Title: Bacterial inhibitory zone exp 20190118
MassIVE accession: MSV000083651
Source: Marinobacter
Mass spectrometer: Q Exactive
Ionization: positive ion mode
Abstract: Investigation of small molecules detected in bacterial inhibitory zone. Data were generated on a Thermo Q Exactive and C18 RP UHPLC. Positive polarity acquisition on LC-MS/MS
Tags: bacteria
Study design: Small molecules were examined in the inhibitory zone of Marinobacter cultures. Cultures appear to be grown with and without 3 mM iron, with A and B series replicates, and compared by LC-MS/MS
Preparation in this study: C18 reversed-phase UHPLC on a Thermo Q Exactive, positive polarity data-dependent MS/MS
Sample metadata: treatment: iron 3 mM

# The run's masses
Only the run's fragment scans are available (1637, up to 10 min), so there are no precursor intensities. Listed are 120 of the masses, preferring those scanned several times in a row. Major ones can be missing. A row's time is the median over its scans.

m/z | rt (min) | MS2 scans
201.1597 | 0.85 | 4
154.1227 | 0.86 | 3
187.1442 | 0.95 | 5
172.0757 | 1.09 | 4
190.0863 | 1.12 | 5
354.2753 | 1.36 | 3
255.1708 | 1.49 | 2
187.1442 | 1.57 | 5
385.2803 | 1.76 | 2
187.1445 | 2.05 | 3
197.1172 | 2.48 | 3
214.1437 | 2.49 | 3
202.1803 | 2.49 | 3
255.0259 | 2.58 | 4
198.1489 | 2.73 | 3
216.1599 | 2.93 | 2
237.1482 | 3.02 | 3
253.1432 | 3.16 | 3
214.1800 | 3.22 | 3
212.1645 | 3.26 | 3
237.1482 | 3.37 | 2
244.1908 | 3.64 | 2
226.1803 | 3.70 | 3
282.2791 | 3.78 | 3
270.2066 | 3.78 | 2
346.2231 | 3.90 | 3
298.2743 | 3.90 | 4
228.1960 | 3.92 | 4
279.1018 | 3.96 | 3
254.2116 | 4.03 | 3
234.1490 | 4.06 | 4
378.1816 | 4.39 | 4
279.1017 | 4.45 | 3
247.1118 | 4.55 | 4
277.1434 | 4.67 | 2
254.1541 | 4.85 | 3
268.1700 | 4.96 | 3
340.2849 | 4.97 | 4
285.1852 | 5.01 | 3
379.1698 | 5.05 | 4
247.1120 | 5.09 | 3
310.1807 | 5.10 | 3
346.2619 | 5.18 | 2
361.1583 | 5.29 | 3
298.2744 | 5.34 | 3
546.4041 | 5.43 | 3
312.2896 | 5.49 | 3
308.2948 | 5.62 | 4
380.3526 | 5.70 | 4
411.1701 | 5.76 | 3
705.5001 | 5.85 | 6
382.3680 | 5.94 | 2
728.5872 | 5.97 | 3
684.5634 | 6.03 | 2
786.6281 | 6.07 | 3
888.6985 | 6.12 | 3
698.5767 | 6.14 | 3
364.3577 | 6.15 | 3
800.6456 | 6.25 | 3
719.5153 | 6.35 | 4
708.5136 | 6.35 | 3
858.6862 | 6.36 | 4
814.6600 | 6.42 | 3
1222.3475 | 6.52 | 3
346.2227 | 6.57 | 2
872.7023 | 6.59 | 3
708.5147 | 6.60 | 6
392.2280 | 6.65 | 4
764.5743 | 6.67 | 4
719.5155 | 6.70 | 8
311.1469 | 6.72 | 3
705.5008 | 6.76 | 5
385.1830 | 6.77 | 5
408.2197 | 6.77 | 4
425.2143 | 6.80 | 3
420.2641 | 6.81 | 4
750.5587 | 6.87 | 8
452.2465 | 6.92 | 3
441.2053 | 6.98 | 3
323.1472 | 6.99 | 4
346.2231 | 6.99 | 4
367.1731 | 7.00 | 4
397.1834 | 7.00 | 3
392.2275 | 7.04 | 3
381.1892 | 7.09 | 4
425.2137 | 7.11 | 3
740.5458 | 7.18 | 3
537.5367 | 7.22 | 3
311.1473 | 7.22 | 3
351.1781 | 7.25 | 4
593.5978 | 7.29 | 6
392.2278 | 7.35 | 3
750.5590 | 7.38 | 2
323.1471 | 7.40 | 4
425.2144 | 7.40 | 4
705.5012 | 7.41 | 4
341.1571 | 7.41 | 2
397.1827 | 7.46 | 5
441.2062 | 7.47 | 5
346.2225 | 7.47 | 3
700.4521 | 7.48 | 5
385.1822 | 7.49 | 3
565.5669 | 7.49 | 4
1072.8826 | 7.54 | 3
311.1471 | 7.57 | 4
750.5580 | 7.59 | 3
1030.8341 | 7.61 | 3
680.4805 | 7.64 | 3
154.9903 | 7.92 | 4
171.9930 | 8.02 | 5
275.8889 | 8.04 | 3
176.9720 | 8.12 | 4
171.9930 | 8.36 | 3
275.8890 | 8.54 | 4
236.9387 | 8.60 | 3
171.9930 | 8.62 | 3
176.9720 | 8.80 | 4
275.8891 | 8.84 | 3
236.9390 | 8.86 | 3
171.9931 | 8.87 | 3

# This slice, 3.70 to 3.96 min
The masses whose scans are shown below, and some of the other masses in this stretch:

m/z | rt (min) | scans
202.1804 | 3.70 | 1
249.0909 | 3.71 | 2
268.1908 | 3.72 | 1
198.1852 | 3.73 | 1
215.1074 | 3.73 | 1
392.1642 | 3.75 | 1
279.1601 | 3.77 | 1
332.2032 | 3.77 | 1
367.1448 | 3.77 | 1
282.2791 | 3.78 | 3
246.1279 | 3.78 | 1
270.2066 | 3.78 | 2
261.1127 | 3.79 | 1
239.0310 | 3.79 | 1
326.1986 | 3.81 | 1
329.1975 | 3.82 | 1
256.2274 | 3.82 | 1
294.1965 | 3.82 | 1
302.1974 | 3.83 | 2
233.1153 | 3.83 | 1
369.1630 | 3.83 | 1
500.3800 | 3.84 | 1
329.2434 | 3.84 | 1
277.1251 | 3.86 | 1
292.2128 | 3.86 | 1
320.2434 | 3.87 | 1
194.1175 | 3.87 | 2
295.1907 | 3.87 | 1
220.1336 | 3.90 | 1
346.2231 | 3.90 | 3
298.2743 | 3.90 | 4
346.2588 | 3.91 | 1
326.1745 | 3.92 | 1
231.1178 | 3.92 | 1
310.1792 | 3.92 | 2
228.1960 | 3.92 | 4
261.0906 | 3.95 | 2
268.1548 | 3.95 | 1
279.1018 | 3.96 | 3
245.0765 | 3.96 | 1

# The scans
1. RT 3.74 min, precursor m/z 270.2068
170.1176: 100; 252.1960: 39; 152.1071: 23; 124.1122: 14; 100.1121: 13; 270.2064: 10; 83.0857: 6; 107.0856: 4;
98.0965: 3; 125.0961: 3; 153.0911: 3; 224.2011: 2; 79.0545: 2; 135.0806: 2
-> Ion C15H28NO3+, likely [M+H]+ of C15H27NO3; structure open. Estimated probability 0.98.
Peak formulas, by exact mass:
  83.0857 C6H11+
  100.1121 C6H14N+
  107.0856 C8H11+
  124.1122 C8H14N+
  152.1071 C9H14NO+
  170.1176 C9H16NO2+
  252.1960 C15H26NO2+ (H2O lost)
  270.2064 C15H28NO3+ (precursor)

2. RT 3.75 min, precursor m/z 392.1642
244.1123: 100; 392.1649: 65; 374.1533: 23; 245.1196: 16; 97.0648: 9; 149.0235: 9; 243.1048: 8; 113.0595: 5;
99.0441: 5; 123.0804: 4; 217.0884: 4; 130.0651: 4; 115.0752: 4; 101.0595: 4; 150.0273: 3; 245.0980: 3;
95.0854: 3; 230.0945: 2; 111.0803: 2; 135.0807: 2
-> Ion C27H22NO2+, likely [M+H]+ of C27H21NO2; structure open. Estimated probability 0.74.
Peak formulas, by exact mass:
  97.0648 C6H9O+
  99.0441 C5H7O2+
  113.0595 C6H9O2+
  244.1123 C18H14N+
  245.1196 C18H15N+•
  374.1533 C27H20NO+ (H2O lost)
  392.1649 C27H22NO2+ (precursor)

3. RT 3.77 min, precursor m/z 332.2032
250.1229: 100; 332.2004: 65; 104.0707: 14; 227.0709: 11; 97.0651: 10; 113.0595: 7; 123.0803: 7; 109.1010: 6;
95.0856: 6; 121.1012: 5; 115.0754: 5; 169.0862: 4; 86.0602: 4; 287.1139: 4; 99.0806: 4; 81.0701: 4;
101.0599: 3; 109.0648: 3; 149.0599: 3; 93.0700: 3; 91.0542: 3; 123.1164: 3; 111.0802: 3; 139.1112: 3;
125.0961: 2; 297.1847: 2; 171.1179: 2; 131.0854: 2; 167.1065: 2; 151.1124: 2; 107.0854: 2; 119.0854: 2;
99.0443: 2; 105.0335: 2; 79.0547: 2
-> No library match. Formula: undetermined. By mass alone: 121.1012 C9H13+, 109.1010 C8H13+, 104.0707 C4H10NO2+, 97.0651 C6H9O+, 95.0856 C7H11+.

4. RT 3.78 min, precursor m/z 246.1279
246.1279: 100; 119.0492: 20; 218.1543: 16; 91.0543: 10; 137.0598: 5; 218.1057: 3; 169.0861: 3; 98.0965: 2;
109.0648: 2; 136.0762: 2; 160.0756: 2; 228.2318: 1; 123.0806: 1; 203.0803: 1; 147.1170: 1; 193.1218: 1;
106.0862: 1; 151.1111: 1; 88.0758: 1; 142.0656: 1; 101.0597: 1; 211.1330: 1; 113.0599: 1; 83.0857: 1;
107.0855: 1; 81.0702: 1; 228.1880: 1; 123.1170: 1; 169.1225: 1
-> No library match. Formula: undetermined. By mass alone: 142.0656 C10H8N+, 106.0862 C4H12NO2+, 98.0965 C6H12N+, 88.0758 C4H10NO+.

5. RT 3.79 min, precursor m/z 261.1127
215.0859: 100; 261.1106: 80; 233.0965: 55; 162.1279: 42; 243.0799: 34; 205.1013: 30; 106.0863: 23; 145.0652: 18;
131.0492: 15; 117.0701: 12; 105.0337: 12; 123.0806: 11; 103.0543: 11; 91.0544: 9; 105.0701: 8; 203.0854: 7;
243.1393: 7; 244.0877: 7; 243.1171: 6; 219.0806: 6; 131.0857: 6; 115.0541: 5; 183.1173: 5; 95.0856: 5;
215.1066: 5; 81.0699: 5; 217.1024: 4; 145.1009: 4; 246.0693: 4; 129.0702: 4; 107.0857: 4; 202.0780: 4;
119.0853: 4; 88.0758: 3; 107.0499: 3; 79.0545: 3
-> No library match. Formula: undetermined. By mass alone: 131.0857 C10H11+, 117.0701 C9H9+, 115.0541 C9H7+, 106.0863 C4H12NO2+, 105.0701 C8H9+, 103.0543 C8H7+, 95.0856 C7H11+, 91.0544 C7H7+.

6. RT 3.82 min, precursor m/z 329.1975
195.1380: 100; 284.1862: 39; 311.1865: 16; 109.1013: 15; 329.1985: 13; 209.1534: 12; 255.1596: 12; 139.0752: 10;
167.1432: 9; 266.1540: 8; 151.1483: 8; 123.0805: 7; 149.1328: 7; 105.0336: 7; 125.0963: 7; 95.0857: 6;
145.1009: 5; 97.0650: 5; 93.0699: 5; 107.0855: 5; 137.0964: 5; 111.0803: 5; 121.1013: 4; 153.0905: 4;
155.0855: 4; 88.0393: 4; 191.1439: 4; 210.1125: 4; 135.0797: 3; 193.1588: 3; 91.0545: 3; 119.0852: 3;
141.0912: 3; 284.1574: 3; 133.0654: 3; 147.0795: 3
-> Tentative composition C17H29O6+. This ion alone may not settle the call. Estimated probability 0.53.
Peak formulas, by exact mass:
  93.0699 C7H9+
  95.0857 C7H11+
  97.0650 C6H9O+
  105.0336 C7H5O+
  107.0855 C8H11+
  109.1013 C8H13+
  111.0803 C7H11O+
  121.1013 C9H13+
  125.0963 C8H13O+
  137.0964 C9H13O+
  139.0752 C8H11O2+
  145.1009 C11H13+
  149.1328 C11H17+
  151.1483 C11H19+
  167.1432 C11H19O+
  195.1380 C12H19O2+
  209.1534 C13H21O2+
  255.1596 C14H23O4+ (C3H6O2 lost)
  311.1865 C17H27O5+ (H2O lost)
  329.1985 C17H29O6+ (precursor)

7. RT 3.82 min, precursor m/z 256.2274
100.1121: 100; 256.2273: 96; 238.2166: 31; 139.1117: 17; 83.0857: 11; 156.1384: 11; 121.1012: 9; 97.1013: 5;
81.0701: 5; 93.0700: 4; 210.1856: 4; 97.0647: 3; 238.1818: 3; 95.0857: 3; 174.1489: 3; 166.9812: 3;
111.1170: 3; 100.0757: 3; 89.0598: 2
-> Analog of 3-hydroxynonanoyl amylamine (CCCCCCC(O)CC(=O)NCCCCC); mass difference +12.0000, +C. Likely C15H29NO2, observed as [M+H]+. The link is tentative.
Peak formulas, by exact mass:
  81.0701 C6H9+
  83.0857 C6H11+
  93.0700 C7H9+
  95.0857 C7H11+
  97.0647 C6H9O+
  97.1013 C7H13+
  100.1121 C6H14N+
  121.1012 C9H13+
  139.1117 C9H15O+
  156.1384 C9H18NO+
  238.2166 C15H28NO+ (H2O lost)
  256.2273 C15H30NO2+ (precursor)

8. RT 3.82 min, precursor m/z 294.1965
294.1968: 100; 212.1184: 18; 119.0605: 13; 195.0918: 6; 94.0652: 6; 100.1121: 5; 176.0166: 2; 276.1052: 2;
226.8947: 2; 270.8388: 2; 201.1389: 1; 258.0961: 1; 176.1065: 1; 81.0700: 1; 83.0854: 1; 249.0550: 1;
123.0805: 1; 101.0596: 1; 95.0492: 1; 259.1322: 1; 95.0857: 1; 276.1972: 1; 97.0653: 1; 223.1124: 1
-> Ion C19H24N3+, likely [M+H]+ of C19H23N3; structure open. Estimated probability 0.98.
Peak formulas, by exact mass:
  81.0700 C6H9+
  83.0854 C6H11+
  94.0652 C6H8N+
  100.1121 C6H14N+
  119.0605 C7H7N2+
  195.0918 C13H11N2+ (C6H13N lost)
  201.1389 C13H17N2+ (C6H7N lost)
  212.1184 C13H14N3+ (C6H10 lost)
  294.1968 C19H24N3+ (precursor)

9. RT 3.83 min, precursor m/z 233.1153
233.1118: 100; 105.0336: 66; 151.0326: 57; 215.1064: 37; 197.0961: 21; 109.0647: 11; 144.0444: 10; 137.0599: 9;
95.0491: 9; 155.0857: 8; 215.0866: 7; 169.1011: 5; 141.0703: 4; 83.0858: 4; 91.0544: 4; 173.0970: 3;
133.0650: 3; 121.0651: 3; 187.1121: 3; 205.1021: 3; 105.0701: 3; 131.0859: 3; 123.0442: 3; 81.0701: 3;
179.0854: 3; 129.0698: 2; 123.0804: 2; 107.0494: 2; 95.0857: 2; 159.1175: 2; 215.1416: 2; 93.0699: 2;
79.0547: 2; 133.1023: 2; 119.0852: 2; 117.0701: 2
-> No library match. Formula: undetermined. By mass alone: 169.1011 C13H13+, 91.0544 C7H7+, 83.0858 C6H11+.

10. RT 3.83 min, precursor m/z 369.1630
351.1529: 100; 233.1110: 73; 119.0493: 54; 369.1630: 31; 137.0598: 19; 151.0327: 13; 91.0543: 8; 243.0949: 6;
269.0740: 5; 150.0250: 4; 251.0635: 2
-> Ion C21H25N2O2S+, likely [M+H]+ of C21H24N2O2S; structure open. Estimated probability 0.88.
Peak formulas, by exact mass:
  91.0543 C7H7+
  119.0493 C8H7O+
  137.0598 C8H9O2+
  151.0327 C7H7N2S+
  233.1110 C13H17N2S+
  243.0949 C14H15N2S+
  269.0740 C15H13N2OS+
  351.1529 C21H23N2OS+ (H2O lost)
  369.1630 C21H25N2O2S+ (precursor)

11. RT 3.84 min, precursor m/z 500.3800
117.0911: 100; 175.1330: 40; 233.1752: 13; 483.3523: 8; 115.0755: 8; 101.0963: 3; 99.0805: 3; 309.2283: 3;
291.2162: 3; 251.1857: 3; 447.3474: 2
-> Likely PPG (8), CC(O)COC(C)COC(C)COC(C)COC(C)COC(C)COC(C)COC(C)CO (C24H50O9, [M+NH4]+). Estimated probability 0.77. Class: Organooxygen compounds.
Possible structures for C24H50O9 [M+NH4]+ (probability):
  0.77 PPG (8), CC(O)COC(C)COC(C)COC(C)COC(C)COC(C)COC(C)COC(C)CO
  0.05 OCCCOCCCOCCCOCCCOCCCOCCCOCCCOCCCO
  0.04 CC(O)COC(C)COC(C)COC(C)COCC(C)OCC(C)OCC(C)OCC(C)O
  0.14 something else
Peak formulas, by exact mass:
  115.0755 C6H11O2+
  117.0911 C6H13O2+
  175.1330 C9H19O3+
  233.1752 C12H25O4+
  483.3523 C24H51O9+ (NH3 lost)

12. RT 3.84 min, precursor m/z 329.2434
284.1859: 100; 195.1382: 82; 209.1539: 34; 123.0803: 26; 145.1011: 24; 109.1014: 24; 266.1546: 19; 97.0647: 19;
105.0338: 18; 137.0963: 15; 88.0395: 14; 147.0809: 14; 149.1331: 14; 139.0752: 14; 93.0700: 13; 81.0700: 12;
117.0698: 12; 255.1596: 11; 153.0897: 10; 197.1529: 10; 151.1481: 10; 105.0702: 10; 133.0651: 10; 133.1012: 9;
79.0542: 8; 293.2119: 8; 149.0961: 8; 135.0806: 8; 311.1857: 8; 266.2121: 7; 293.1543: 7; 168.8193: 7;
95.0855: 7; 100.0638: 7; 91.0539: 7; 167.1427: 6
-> Tentative composition C17H33N2O4+. Estimated probability 0.54.
Peak formulas, by exact mass:
  79.0542 C6H7+
  81.0700 C6H9+
  88.0395 C3H6NO2+
  91.0539 C7H7+
  93.0700 C7H9+
  95.0855 C7H11+
  97.0647 C6H9O+
  105.0338 C7H5O+
  105.0702 C8H9+
  109.1014 C8H13+
  117.0698 C9H9+
  133.0651 C9H9O+
  133.1012 C10H13+
  135.0806 C9H11O+
  137.0963 C9H13O+
  139.0752 C8H11O2+
  145.1011 C11H13+
  147.0809 C10H11O+
  149.0961 C10H13O+
  149.1331 C11H17+
  151.1481 C11H19+
  167.1427 C11H19O+
  195.1382 C12H19O2+
  197.1529 C12H21O2+
  209.1539 C13H21O2+
  255.1596 C14H23O4+ (C3H10N2 lost)
  266.2121 C16H28NO2+ (CH5NO2 lost)
  284.1859 C15H26NO4+ (C2H7N lost)

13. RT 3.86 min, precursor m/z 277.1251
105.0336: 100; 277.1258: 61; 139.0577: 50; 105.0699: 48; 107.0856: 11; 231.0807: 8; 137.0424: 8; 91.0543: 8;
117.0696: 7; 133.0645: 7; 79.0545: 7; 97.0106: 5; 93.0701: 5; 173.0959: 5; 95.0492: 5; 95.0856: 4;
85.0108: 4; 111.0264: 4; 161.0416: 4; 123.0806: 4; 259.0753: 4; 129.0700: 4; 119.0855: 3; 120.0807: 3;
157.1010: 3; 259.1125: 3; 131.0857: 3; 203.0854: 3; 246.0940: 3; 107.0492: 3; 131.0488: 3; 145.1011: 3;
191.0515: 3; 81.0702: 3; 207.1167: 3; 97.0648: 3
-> Ion C16H21O2S+, likely [M+H]+ of C16H20O2S; structure open. Estimated probability 0.72.
Peak formulas, by exact mass:
  79.0545 C6H7+
  85.0108 C4H5S+
  91.0543 C7H7+
  93.0701 C7H9+
  95.0492 C6H7O+
  95.0856 C7H11+
  97.0106 C5H5S+
  105.0336 C7H5O+
  105.0699 C8H9+
  107.0856 C8H11+
  111.0264 C6H7S+
  117.0696 C9H9+
  133.0645 C9H9O+
  137.0424 C8H9S+
  139.0577 C8H11S+
  161.0416 C10H9S+
  173.0959 C12H13O+
  277.1258 C16H21O2S+ (precursor)

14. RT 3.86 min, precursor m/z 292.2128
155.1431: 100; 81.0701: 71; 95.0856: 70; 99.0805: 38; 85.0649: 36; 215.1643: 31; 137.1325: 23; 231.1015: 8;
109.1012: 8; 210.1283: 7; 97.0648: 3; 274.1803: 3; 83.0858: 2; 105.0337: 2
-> Ion C14H30NO5+, likely [M+NH4]+ of C14H26O5; structure open. Estimated probability 0.90.
Peak formulas, by exact mass:
  81.0701 C6H9+
  85.0649 C5H9O+
  95.0856 C7H11+
  99.0805 C6H11O+
  109.1012 C8H13+
  137.1325 C10H17+
  155.1431 C10H19O+
  215.1643 C12H23O3+ (C2H7NO2 lost)

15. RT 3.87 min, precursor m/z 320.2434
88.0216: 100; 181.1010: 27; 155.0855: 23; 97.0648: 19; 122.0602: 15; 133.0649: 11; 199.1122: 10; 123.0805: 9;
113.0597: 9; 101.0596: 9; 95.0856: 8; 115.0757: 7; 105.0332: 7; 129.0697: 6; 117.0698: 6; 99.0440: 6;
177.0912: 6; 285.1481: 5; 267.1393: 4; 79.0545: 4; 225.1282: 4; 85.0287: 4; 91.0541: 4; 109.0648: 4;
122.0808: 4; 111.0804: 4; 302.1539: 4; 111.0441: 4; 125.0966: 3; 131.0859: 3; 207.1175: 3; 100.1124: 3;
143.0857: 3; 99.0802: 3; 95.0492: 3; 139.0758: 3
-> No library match. Formula: undetermined. By mass alone: 117.0698 C9H9+, 115.0757 C6H11O2+, 95.0856 C7H11+.

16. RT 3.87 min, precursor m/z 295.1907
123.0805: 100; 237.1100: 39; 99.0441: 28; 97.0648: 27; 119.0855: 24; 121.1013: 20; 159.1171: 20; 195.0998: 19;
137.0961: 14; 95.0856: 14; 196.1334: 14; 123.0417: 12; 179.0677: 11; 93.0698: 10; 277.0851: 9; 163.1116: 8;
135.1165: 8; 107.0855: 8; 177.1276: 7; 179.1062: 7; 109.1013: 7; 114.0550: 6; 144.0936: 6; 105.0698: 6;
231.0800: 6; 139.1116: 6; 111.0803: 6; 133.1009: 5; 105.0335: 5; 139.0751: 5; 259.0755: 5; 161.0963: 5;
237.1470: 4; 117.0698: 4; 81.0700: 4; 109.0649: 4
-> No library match. Formula: undetermined. By mass alone: 159.1171 C12H15+, 135.1165 C10H15+, 133.1009 C10H13+, 121.1013 C9H13+, 119.0855 C9H11+, 109.1013 C8H13+, 107.0855 C8H11+, 105.0698 C8H9+, 95.0856 C7H11+, 93.0698 C7H9+.

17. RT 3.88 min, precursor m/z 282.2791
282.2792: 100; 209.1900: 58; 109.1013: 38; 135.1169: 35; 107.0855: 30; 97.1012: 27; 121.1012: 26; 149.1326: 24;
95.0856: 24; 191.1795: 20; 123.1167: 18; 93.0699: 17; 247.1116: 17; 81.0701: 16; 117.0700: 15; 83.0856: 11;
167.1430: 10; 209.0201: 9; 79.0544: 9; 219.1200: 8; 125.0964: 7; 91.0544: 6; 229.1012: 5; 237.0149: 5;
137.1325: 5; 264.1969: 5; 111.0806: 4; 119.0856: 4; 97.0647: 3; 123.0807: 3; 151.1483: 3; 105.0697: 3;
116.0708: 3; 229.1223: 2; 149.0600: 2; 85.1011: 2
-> The ion is C18H36NO+. Estimated probability 0.98.
Peak formulas, by exact mass:
  79.0544 C6H7+
  81.0701 C6H9+
  83.0856 C6H11+
  91.0544 C7H7+
  93.0699 C7H9+
  95.0856 C7H11+
  97.0647 C6H9O+
  97.1012 C7H13+
  105.0697 C8H9+
  107.0855 C8H11+
  109.1013 C8H13+
  111.0806 C7H11O+
  119.0856 C9H11+
  121.1012 C9H13+
  123.1167 C9H15+
  125.0964 C8H13O+
  135.1169 C10H15+
  137.1325 C10H17+
  149.1326 C11H17+
  151.1483 C11H19+
  167.1430 C11H19O+
  209.1900 C14H25O+ (C4H11N lost)
  282.2792 C18H36NO+ (precursor)

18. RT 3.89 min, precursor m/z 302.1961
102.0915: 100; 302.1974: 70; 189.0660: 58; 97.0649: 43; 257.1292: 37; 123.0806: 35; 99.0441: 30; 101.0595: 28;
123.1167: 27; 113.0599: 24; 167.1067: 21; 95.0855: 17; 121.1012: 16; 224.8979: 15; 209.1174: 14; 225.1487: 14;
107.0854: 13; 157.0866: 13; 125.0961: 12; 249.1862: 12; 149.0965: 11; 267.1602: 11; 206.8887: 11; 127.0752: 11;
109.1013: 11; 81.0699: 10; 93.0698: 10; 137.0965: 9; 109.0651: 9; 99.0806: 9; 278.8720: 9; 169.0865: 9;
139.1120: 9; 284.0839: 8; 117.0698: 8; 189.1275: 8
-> Tentative composition C15H28NO5+. Estimated probability 0.81.
Peak formulas, by exact mass:
  81.0699 C6H9+
  93.0698 C7H9+
  95.0855 C7H11+
  97.0649 C6H9O+
  99.0441 C5H7O2+
  99.0806 C6H11O+
  101.0595 C5H9O2+
  102.0915 C5H12NO+
  107.0854 C8H11+
  109.0651 C7H9O+
  109.1013 C8H13+
  113.0599 C6H9O2+
  117.0698 C9H9+
  121.1012 C9H13+
  123.1167 C9H15+
  125.0961 C8H13O+
  127.0752 C7H11O2+
  137.0965 C9H13O+
  139.1120 C9H15O+
  149.0965 C10H13O+
  157.0866 C8H13O3+
  167.1067 C10H15O2+
  169.0865 C9H13O3+
  189.1275 C13H17O+
  209.1174 C12H17O3+
  225.1487 C13H21O3+ (C2H7NO2 lost)
  267.1602 C15H23O4+ (H2O + NH3 lost)
  302.1974 C15H28NO5+ (precursor)

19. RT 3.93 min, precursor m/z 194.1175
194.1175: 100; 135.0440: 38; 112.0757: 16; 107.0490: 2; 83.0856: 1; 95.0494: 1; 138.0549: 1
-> The ion is C11H16NO2+. Estimated probability 0.99.
Possible structures for C11H16NO2 [M]+ (probability):
  0.29 (4-carboxyphenyl)methyl-trimethylazanium, C[N+](C)(C)Cc1ccc(C(=O)O)cc1
  0.07 C[N+](C)(C)CC(=O)c1ccc(O)cc1 (in silico)
  0.64 something else
Peak formulas, by exact mass:
  107.0490 C7H7O+ (C4H9NO lost)
  112.0757 C6H10NO+ (C5H6O lost)
  135.0440 C8H7O2+ (C3H9N lost)
  194.1175 C11H16NO2+ (precursor)

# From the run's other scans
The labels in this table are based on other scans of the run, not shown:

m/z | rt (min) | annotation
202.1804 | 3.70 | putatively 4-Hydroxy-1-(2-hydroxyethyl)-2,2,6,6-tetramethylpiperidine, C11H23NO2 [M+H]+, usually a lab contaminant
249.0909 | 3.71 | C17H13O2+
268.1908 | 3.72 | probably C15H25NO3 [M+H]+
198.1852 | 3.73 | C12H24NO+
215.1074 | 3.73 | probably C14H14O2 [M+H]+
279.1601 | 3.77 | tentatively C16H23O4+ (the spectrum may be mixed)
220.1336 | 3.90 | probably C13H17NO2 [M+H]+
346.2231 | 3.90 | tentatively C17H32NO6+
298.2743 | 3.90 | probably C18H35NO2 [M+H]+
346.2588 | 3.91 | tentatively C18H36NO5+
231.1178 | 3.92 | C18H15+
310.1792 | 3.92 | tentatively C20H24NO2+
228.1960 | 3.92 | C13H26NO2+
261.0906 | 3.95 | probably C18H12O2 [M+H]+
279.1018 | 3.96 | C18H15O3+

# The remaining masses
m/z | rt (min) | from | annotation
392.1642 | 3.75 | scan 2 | probably C27H21NO2 [M+H]+
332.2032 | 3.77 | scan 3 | unknown
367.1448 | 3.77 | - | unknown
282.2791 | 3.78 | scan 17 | C18H36NO+
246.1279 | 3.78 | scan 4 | unknown
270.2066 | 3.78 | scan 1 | probably C15H27NO3 [M+H]+
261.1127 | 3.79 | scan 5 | unknown
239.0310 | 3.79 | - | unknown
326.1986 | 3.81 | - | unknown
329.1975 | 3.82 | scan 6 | tentatively C17H29O6+
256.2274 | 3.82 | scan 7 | probably C15H29NO2 [M+H]+
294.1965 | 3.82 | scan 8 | probably C19H23N3 [M+H]+
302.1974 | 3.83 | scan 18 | tentatively C15H28NO5+
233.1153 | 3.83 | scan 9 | unknown
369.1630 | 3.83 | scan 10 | probably C21H24N2O2S [M+H]+
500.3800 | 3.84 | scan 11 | likely PPG (8), C24H50O9 [M+NH4]+, usually a lab contaminant
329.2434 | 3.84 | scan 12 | tentatively C17H33N2O4+
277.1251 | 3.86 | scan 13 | probably C16H20O2S [M+H]+
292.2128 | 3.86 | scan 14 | probably C14H26O5 [M+NH4]+
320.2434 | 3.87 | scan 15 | unknown
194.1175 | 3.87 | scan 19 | C11H16NO2+
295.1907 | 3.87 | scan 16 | unknown
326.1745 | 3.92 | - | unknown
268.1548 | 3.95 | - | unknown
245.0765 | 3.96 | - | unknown